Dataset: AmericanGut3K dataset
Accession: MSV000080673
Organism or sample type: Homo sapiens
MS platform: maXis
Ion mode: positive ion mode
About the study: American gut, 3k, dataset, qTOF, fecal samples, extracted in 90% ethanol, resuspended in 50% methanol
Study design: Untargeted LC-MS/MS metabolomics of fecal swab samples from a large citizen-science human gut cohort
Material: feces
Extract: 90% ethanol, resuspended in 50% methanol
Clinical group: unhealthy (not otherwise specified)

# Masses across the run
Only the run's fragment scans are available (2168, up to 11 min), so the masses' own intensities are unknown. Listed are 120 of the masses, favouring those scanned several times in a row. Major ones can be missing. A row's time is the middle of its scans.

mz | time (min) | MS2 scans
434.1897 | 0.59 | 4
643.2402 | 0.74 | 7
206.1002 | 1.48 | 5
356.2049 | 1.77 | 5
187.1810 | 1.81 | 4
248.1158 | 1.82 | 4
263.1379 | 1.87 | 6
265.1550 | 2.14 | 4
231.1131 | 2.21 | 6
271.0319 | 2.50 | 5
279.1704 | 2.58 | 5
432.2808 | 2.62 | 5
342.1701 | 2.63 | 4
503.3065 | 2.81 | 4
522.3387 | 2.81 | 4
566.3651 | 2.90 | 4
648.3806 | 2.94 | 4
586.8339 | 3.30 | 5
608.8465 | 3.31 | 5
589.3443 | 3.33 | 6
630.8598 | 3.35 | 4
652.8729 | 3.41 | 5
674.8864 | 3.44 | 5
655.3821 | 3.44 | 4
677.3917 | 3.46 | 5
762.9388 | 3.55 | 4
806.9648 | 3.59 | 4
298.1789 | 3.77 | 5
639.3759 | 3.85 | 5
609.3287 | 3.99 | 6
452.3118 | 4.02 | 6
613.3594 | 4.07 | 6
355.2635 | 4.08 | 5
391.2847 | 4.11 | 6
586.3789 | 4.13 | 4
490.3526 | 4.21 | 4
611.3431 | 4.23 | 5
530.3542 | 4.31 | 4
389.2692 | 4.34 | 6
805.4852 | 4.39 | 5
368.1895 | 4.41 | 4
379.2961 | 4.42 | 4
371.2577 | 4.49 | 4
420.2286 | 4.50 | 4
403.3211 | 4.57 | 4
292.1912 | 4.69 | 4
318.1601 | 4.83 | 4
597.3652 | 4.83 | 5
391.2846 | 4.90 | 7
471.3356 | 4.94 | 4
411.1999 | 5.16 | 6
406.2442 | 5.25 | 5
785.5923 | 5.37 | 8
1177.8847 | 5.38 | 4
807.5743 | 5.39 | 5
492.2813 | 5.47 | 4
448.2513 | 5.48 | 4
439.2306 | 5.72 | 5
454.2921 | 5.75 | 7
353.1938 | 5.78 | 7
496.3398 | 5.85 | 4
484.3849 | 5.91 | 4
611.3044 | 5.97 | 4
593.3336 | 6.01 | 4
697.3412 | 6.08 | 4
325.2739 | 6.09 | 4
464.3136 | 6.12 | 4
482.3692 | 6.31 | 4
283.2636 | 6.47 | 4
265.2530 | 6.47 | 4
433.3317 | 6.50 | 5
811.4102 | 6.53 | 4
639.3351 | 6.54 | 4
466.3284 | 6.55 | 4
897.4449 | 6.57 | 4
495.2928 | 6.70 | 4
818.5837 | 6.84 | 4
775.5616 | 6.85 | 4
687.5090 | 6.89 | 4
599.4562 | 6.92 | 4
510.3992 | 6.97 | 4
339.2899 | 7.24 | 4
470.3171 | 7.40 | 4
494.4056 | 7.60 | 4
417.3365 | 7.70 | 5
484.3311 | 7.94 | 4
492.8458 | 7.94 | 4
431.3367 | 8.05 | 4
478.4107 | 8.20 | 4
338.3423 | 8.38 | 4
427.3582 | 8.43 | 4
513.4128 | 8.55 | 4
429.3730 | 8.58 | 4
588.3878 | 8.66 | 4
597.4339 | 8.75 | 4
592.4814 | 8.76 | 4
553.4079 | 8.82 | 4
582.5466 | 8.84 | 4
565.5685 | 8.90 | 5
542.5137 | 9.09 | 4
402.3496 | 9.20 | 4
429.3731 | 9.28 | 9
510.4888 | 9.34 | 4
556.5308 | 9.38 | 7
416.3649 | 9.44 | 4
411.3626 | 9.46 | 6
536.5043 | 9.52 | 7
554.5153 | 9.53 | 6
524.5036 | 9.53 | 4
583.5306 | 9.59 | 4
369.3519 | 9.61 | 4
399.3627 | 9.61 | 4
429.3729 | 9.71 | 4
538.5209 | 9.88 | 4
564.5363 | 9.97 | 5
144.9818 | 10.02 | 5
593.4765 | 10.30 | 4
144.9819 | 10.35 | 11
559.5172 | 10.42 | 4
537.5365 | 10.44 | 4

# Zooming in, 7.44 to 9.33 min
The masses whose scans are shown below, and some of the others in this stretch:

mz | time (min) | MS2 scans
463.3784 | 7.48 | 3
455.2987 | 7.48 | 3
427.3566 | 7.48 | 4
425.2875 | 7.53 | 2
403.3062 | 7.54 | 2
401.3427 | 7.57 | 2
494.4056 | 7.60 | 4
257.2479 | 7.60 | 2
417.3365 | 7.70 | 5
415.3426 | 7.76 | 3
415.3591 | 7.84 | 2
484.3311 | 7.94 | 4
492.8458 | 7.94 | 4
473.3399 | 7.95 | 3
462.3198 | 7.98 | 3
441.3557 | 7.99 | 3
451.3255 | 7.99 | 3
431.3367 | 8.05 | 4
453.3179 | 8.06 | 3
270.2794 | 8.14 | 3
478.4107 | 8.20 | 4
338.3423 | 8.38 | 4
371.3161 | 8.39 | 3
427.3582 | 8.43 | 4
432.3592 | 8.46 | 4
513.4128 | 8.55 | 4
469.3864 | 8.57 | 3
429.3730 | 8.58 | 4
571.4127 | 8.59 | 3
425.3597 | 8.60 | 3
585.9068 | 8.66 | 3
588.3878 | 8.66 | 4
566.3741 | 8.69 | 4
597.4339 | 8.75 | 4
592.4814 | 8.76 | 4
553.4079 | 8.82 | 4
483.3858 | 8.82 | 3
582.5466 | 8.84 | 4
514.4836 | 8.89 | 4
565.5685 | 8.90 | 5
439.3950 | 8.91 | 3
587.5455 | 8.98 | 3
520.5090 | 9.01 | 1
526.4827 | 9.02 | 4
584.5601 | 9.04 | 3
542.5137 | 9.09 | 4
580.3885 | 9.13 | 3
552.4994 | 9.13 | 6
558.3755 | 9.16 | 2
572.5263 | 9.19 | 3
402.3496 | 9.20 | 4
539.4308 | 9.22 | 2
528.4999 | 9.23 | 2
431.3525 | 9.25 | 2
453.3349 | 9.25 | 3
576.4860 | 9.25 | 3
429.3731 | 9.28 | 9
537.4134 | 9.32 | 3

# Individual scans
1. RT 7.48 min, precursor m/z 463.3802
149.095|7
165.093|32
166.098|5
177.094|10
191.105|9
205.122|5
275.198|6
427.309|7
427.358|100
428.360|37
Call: The ion is C29H51O4+. A better scan would help confirm this. Confidence 0.94.
Peak assignments:
  205.122 = C13H17O2+
  427.358 = C29H47O2+ loss of 2 H2O

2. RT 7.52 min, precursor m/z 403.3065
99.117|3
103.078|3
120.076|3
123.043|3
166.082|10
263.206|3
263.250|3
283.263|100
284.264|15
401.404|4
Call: Likely formula C22H42O6 ([M+H]+, ion C22H43O6+). A better scan would help confirm this. Confidence 0.71.
Peak assignments:
  283.263 = C18H35O2+
Candidates, with the chance of each:
  Span 40, CCCCCCCCCCCCCCCC(=O)OCC(O)C1OCC(O)C1O as [M+H]+ 0.16
  2-[2-(2-hexadecanoyloxyethoxy)ethoxy]acetic acid, CCCCCCCCCCCCCCCC(=O)OCCOCCOCC(=O)O as [M+H]+ 0.06
  2,3,4,5,6-pentahydroxyhexyl hexadecanoate, CCCCCCCCCCCCCCCC(=O)OCC(O)C(O)C(O)C(O)CO as [M+H-H2O]+ 0.04
  not listed 0.74

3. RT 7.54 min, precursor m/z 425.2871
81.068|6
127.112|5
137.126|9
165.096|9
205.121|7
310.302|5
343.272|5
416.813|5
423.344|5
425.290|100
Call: Elutes with scan 2, and the two masses fit one molecule, C22H42O6, as [M+H]+ there and [M+Na]+ here. So this ion is probably C22H42NaO6+.

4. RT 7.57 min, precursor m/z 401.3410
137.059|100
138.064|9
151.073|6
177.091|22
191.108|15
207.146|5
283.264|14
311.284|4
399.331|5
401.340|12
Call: Likely formula C27H44O2 ([M+H]+, ion C27H45O2+). A better scan would help confirm this. Confidence 0.74.
Peak assignments:
  137.059 = C8H9O2+
  177.091 = C11H13O2+
  191.108 = C12H15O2+
  283.264 = C18H35O2+
  401.340 = C27H45O2+ precursor
Candidates for C27H44O2 [M+H]+, with the chance of each:
  CC(C)=CCCC(C)CCCC(C)CCCC1(C)CCc2cc(O)cc(C)c2O1 0.04
  CC(=CCCC1(C)CCc2cc(O)cc(C)c2O1)CCCC(C)CCCC(C)C 0.03
  CC(=CCCC(C)CCCC1(C)CCc2cc(O)cc(C)c2O1)CCCC(C)C 0.03
  not listed 0.90

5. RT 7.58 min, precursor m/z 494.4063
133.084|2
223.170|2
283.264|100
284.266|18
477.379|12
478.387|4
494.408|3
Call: The ion is C26H56NO7+. Much of the strong signal is not assigned to this ion.

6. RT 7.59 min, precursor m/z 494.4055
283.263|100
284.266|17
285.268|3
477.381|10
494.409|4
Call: The ion is C26H56NO7+. Much of the strong signal is not assigned to this ion.

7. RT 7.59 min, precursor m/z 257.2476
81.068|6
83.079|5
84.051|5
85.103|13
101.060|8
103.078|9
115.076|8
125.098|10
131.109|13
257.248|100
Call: Best ion formula, uncertain: C16H33O2+.

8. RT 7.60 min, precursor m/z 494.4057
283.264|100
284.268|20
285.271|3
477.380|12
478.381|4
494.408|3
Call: The ion is C26H56NO7+. Much of the strong signal is not assigned to this ion.

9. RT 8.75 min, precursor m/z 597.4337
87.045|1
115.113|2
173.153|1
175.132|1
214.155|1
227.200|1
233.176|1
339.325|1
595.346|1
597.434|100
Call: The ion is C32H62NaO8+. Another ion of the same compound would help confirm this. Confidence 0.92.
Peak assignments:
  87.045 = C4H7O2+
  115.113 = C7H15O+
  173.153 = C10H21O2+
  227.200 = C14H27O2+
  233.176 = C12H25O4+
  597.434 = C32H62NaO8+ precursor

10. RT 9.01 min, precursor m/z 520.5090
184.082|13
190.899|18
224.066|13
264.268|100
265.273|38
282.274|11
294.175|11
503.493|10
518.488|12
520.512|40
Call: Fragments are those of a ceramide. Mass fits Cer 18:1;O2/16:0, C34H67NO3, as [M+H-H2O]+. Double-bond positions are not determined.
Peak assignments:
  264.268 = C18H34N+
  520.512 = C34H66NO2+ precursor

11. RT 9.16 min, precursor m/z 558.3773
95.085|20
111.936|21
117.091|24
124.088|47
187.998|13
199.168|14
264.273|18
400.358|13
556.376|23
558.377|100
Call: Best ion formula, uncertain: C31H53NNaO6+.

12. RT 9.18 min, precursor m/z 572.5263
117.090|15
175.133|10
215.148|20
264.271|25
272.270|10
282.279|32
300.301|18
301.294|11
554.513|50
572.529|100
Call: Best ion formula, uncertain: C34H70NO5+.

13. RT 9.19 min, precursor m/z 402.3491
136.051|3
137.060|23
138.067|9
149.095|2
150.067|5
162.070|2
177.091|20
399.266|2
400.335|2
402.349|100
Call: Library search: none. No confident formula. Fragments with one fitting formula: 138.067 C6H8N3O+.

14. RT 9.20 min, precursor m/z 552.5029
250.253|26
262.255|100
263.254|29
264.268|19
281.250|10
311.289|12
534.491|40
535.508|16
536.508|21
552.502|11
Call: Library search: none. No confident formula.

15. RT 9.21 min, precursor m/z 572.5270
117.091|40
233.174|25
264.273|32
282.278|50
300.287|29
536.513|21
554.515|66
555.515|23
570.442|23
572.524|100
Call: Best ion formula, uncertain: C34H70NO5+. A better scan would help confirm this.

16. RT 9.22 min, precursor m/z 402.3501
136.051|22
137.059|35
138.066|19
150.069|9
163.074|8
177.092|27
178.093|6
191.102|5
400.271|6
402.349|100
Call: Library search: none. No confident formula. Fragments with one fitting formula: 138.066 C6H8N3O+.

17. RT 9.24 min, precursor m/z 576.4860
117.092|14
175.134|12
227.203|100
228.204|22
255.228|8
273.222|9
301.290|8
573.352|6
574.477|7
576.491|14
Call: Best ion formula, uncertain: C32H66NO7+. A better scan would help confirm this.

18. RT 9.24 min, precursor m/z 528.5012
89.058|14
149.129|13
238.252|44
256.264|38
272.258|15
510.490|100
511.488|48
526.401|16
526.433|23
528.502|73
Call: The ion is C32H66NO4+. A better scan would help confirm this.

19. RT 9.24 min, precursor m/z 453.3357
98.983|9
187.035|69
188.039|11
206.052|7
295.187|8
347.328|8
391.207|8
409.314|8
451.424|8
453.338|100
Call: The ion is C30H45O3+. A better scan would help confirm this.

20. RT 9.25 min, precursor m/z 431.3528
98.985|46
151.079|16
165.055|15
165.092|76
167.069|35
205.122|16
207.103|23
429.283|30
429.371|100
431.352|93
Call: Best ion formula, uncertain: C28H47O3+. A better scan would help confirm this.

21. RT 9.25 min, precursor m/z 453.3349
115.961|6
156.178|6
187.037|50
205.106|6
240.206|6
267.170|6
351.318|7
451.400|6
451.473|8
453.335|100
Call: Best ion formula, uncertain: C30H45O3+. A better scan would help confirm this.

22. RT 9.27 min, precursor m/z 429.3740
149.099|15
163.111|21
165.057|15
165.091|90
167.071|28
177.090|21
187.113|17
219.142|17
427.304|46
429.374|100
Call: Best ion formula, uncertain: C29H49O2+.

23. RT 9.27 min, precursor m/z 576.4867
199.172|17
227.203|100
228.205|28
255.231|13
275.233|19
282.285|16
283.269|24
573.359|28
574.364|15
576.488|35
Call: Best ion formula, uncertain: C32H66NO7+. A better scan would help confirm this.

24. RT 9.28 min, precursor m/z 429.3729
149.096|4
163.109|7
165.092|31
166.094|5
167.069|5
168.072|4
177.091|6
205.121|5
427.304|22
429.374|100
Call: The ion is C29H49O2+.

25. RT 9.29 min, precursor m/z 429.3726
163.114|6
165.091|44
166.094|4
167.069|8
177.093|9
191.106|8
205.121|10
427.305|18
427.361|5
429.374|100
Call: The ion is C29H49O2+. A better scan would help confirm this.

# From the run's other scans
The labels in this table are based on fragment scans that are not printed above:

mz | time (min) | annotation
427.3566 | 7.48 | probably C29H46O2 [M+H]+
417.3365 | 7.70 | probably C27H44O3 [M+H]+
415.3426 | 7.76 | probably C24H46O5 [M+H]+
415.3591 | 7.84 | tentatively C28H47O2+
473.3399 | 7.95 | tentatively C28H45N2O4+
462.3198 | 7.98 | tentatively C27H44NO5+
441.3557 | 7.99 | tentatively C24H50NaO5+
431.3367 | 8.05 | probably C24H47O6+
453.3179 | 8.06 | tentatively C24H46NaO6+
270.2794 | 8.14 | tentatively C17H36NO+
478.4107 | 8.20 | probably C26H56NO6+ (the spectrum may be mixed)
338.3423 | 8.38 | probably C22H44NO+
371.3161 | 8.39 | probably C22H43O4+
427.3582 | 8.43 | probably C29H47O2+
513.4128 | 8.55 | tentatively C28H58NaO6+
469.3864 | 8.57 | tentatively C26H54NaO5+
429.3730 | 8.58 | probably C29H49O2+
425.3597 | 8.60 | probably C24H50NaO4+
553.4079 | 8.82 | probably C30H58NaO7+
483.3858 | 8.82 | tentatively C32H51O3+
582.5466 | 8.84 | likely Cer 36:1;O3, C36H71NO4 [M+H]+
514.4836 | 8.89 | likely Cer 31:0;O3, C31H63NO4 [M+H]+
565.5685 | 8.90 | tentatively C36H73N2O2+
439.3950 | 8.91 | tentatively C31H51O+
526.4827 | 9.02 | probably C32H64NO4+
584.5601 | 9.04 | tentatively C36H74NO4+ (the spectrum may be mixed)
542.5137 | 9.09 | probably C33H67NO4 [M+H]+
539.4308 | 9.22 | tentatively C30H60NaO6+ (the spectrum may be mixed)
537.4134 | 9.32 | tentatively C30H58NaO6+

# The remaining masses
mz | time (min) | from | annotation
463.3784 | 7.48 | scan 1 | probably C29H51O4+
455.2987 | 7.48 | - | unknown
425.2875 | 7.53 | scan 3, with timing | probably [M+Na]+ of the molecule that gives 403.3062 (C22H42O6)
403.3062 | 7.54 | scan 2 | probably C22H42O6 [M+H]+
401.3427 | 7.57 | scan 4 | probably C27H44O2 [M+H]+
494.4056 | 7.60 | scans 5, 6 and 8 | probably C26H56NO7+ (the spectrum may be mixed)
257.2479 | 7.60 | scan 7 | tentatively C16H33O2+
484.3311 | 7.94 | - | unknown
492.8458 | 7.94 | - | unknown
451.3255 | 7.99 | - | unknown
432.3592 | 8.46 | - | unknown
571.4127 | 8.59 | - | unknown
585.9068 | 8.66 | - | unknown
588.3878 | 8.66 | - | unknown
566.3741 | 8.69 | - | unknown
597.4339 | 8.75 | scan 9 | probably C32H62NaO8+
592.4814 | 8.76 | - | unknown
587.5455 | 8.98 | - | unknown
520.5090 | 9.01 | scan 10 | Cer 18:1;O2/16:0, C34H67NO3 [M+H-H2O]+
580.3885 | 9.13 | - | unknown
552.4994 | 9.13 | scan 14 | unknown
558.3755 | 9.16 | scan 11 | tentatively C31H53NNaO6+
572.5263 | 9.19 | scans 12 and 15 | tentatively C34H70NO5+
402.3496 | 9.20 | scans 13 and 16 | unknown
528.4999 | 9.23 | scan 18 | probably C32H66NO4+
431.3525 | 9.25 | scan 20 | tentatively C28H47O3+
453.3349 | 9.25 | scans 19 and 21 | probably C30H45O3+
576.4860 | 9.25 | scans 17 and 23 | tentatively C32H66NO7+
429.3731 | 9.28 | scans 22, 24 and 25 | tentatively C29H49O2+

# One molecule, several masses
- At 7.54 min, 2 masses probably come from one molecule, C22H42O6: 403.3062 [M+H]+ and 425.2875 [M+Na]+.